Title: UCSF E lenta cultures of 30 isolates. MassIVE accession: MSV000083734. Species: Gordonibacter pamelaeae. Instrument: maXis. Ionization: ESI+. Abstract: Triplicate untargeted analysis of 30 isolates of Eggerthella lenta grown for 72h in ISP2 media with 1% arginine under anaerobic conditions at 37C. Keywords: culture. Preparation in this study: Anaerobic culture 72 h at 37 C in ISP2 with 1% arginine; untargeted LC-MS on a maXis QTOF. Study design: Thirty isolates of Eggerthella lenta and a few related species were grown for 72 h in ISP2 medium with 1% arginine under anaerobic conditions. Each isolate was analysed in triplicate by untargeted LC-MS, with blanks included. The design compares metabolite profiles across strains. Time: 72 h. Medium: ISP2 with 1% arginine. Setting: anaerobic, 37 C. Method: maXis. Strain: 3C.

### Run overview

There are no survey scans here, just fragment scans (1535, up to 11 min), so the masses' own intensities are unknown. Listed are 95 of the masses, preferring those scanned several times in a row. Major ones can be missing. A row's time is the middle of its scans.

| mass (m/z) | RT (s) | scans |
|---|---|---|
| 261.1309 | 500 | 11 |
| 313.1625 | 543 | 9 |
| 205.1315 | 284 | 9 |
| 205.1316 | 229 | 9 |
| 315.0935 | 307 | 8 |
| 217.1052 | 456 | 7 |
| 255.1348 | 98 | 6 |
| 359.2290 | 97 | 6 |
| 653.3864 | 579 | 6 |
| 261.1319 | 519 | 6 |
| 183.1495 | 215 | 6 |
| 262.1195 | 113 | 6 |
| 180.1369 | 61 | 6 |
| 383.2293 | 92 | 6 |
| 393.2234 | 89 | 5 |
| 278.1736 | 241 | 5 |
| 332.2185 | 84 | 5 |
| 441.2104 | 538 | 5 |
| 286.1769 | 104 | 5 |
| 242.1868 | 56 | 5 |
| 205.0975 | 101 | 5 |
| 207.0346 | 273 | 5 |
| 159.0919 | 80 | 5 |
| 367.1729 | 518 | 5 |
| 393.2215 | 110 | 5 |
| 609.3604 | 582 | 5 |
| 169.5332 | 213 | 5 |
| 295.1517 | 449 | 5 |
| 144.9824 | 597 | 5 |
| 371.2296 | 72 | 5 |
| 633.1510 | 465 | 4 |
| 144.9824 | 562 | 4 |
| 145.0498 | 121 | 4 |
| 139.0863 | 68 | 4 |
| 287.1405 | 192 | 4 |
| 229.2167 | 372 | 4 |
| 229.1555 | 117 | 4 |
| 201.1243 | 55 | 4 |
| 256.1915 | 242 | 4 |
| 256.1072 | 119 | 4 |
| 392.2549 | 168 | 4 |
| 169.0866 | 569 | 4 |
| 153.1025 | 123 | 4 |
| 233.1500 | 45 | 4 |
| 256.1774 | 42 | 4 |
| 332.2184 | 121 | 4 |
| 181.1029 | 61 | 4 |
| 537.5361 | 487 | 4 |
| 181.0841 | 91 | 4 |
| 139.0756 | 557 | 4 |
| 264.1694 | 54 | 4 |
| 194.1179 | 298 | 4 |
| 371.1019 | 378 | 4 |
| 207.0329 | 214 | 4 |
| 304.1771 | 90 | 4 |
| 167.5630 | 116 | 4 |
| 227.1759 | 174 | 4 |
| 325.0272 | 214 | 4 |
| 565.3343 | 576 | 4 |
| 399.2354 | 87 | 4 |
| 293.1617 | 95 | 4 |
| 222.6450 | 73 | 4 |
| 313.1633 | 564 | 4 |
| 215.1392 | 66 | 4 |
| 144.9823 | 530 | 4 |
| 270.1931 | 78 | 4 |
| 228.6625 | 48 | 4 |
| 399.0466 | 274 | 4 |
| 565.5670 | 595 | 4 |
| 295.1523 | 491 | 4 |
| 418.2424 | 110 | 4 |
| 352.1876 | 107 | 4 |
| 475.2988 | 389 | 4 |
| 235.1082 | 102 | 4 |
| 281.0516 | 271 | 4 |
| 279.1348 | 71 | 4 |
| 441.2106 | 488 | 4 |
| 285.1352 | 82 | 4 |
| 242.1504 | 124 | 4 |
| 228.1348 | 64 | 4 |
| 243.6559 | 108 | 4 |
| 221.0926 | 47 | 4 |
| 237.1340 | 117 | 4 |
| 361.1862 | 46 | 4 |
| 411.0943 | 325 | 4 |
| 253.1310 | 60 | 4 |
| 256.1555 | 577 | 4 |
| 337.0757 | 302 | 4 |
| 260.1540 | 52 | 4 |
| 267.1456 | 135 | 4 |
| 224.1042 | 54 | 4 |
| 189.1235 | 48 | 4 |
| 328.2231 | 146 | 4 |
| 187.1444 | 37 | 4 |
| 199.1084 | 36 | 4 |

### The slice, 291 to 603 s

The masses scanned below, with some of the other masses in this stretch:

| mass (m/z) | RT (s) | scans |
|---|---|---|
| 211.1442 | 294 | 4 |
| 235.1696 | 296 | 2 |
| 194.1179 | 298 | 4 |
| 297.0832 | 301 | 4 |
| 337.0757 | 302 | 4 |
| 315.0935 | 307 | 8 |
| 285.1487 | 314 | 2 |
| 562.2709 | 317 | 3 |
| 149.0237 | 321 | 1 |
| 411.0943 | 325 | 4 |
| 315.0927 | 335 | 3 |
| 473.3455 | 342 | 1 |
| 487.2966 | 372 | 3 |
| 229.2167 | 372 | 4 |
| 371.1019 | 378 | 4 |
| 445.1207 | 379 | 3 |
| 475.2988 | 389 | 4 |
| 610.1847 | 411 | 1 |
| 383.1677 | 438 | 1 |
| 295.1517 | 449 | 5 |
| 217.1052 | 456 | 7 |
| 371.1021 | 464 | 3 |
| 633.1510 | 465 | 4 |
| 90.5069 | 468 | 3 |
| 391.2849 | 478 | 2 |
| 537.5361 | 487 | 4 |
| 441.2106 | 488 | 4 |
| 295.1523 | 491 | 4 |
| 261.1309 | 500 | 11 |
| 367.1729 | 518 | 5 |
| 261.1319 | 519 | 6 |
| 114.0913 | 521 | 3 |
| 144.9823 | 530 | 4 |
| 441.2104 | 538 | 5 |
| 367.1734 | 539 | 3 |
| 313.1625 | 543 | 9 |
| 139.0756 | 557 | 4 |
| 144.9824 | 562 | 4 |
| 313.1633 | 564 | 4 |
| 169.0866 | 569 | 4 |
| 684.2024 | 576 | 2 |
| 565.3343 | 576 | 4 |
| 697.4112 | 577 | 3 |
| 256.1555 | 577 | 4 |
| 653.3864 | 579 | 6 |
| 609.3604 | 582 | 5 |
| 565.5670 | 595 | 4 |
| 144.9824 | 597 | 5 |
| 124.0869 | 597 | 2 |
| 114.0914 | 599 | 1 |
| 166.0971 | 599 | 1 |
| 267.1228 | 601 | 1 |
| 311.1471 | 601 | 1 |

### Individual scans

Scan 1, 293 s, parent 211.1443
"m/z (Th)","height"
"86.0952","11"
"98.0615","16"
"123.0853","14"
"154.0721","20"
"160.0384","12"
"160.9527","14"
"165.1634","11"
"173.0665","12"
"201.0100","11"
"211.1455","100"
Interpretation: Ion formula C11H19N2O2+; adduct and structure open.

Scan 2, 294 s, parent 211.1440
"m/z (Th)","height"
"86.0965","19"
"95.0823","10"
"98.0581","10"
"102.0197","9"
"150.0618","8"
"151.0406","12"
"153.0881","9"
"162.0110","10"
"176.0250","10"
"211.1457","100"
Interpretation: Best ion formula, uncertain: C11H19N2O2+.

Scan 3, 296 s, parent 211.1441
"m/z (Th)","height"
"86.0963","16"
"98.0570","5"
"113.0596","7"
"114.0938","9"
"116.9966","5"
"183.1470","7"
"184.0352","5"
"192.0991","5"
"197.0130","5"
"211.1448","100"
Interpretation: Tentatively Cyclo(proline-leucine), CC(C)CC1NC(=O)C2CCCN2C1=O or a related isomer (C11H18N2O2, [M+H]+).

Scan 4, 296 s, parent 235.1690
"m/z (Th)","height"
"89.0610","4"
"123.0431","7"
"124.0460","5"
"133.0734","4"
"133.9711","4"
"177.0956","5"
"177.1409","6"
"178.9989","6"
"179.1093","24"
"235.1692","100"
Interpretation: Ion formula C15H23O2+; adduct and structure open. This scan alone may not settle the call.

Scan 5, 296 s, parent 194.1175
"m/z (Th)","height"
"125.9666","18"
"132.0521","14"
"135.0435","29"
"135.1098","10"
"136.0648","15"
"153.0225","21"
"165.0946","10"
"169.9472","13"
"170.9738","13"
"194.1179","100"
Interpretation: Best ion formula, uncertain: C11H16NO2+.

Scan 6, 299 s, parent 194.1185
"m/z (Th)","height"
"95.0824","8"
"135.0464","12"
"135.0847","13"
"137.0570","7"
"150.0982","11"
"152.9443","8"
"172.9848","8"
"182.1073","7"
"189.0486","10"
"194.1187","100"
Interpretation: Ion formula C11H16NO2+; adduct and structure open. This scan alone may not settle the call.

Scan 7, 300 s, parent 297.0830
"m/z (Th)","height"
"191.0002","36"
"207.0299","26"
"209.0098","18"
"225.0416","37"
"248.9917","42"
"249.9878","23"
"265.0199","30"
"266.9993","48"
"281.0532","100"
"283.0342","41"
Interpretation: Likely siloxane background ion. This scan alone may not settle the call. Confidence 0.93.

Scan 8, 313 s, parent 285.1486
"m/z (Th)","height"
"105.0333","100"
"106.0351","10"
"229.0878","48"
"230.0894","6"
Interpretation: C18H21O3+; most likely C18H20O3 as [M+H]+. No structure assigned. Confidence 0.95.
Annotated peaks: 105.0333 C7H5O+; 229.0878 C14H13O3+
Possible structures for C18H20O3 [M+H]+ (probability): (2-tert-butyl-4-methoxyphenyl) benzoate, COc1ccc(OC(=O)c2ccccc2)c(C(C)(C)C)c1, p=0.25; other, p=0.75

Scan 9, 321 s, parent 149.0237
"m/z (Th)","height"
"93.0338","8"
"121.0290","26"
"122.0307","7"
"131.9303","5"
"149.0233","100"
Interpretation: Ion formula C8H5O3+; adduct and structure open. Confidence 1.00.
Annotated peaks: 93.0338 C6H5O+; 121.0290 C7H5O2+; 149.0233 precursor

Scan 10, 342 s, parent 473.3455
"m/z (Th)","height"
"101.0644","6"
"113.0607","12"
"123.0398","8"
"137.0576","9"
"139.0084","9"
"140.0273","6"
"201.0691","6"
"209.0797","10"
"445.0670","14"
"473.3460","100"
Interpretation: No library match. No confident formula. Fragments with one fitting formula: 113.0607 C6H9O2+.

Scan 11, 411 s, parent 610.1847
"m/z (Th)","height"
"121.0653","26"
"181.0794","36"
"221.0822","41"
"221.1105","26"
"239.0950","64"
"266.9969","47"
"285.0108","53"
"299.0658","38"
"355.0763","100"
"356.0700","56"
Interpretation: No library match. No confident formula. Fragments with one fitting formula: 121.0653 C8H9O+.

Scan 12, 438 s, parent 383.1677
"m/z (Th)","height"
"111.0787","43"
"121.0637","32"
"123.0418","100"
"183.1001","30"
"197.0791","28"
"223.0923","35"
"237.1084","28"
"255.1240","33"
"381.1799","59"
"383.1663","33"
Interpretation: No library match. No confident formula. Precursor loses C6H10O4 to 237.1084.

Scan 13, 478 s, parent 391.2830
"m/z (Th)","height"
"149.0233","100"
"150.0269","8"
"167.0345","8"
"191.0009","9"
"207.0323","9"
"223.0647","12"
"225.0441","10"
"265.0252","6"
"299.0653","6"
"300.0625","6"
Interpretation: Best ion formula, uncertain: C24H39O4+. Confidence 0.69. Likely class: Benzene and substituted derivatives.
Annotated peaks: 149.0233 C8H5O3+; 167.0345 C8H7O4+

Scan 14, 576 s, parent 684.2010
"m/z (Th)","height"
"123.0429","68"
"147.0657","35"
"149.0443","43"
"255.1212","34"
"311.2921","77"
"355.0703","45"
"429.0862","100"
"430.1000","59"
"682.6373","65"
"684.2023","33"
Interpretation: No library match. No confident formula.

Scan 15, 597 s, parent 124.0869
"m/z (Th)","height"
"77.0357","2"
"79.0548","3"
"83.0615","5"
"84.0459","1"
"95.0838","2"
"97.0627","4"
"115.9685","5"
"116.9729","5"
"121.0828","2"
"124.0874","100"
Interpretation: Ion formula C6H10N3+; adduct and structure open. This scan alone may not settle the call.

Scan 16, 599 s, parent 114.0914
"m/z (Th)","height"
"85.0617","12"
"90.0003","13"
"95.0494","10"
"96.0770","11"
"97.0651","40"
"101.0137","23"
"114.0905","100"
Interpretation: Ion formula C6H12NO+; adduct and structure open.

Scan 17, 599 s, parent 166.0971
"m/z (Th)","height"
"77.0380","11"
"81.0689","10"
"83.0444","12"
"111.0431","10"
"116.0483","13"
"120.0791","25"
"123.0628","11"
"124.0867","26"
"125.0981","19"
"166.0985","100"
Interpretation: Best ion formula, uncertain: C8H12N3O+. This scan alone may not settle the call.

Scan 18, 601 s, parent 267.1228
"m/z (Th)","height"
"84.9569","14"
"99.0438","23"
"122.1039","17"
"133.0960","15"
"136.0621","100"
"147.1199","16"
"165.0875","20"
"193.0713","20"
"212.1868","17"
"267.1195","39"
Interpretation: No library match. No confident formula.

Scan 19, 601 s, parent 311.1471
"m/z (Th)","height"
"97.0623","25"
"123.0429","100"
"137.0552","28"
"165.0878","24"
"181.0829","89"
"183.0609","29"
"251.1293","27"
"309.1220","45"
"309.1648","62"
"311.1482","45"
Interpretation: Best ion formula, uncertain: C14H24NaO6+. This spectrum alone may not be enough to confirm it.

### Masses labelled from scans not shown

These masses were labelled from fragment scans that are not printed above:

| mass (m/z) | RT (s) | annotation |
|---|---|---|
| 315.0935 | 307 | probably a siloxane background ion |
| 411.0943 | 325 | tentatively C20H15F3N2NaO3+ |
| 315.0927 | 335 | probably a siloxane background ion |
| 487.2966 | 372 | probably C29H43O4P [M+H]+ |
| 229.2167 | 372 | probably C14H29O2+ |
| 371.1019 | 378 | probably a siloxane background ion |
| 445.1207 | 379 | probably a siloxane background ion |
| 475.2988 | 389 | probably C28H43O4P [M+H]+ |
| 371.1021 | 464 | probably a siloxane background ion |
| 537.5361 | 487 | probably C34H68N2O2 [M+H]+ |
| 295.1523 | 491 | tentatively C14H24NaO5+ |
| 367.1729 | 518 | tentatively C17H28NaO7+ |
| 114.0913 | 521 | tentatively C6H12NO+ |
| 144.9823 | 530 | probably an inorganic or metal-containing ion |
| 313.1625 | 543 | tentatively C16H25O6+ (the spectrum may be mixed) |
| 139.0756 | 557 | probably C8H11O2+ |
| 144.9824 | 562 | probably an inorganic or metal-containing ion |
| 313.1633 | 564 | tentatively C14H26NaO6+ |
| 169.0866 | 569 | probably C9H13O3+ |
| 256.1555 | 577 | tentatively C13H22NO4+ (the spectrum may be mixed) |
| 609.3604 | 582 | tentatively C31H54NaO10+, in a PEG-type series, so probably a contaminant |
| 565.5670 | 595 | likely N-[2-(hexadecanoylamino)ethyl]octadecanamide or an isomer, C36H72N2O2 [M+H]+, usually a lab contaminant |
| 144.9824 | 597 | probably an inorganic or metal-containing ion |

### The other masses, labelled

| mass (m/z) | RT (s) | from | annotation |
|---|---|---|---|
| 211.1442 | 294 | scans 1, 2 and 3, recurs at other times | tentatively Cyclo(proline-leucine) or an isomer, C11H18N2O2 [M+H]+ (perhaps background, or a peak's tail) |
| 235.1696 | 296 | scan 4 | probably C15H23O2+ |
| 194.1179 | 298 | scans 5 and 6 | tentatively C11H16NO2+ |
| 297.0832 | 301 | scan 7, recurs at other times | probably a siloxane background ion (perhaps background, or a peak's tail) |
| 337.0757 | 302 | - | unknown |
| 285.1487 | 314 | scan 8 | probably C18H20O3 [M+H]+ |
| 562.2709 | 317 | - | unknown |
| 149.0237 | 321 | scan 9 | C8H5O3+ |
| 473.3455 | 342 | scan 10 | unknown |
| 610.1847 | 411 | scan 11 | unknown |
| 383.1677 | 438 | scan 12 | unknown |
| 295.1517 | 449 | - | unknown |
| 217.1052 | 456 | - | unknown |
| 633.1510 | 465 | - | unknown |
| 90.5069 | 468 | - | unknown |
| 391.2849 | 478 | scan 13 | tentatively C24H39O4+ |
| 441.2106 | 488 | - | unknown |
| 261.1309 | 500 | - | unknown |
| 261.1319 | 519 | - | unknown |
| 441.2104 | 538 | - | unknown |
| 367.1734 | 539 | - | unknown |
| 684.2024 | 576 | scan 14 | unknown |
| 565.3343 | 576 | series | likely a PEG-type polymer or detergent, in a series with steps of C2H4O |
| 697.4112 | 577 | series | likely a PEG-type polymer or detergent, in a series with steps of C2H4O |
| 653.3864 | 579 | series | likely a PEG-type polymer or detergent, in a series with steps of C2H4O |
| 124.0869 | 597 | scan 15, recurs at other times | probably C6H10N3+ (perhaps background, or a peak's tail) |
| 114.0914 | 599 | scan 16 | probably C6H12NO+ |
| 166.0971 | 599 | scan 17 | tentatively C8H12N3O+ |
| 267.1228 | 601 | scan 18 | unknown |
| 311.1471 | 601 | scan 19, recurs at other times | tentatively C14H24NaO6+ (perhaps background, or a peak's tail) |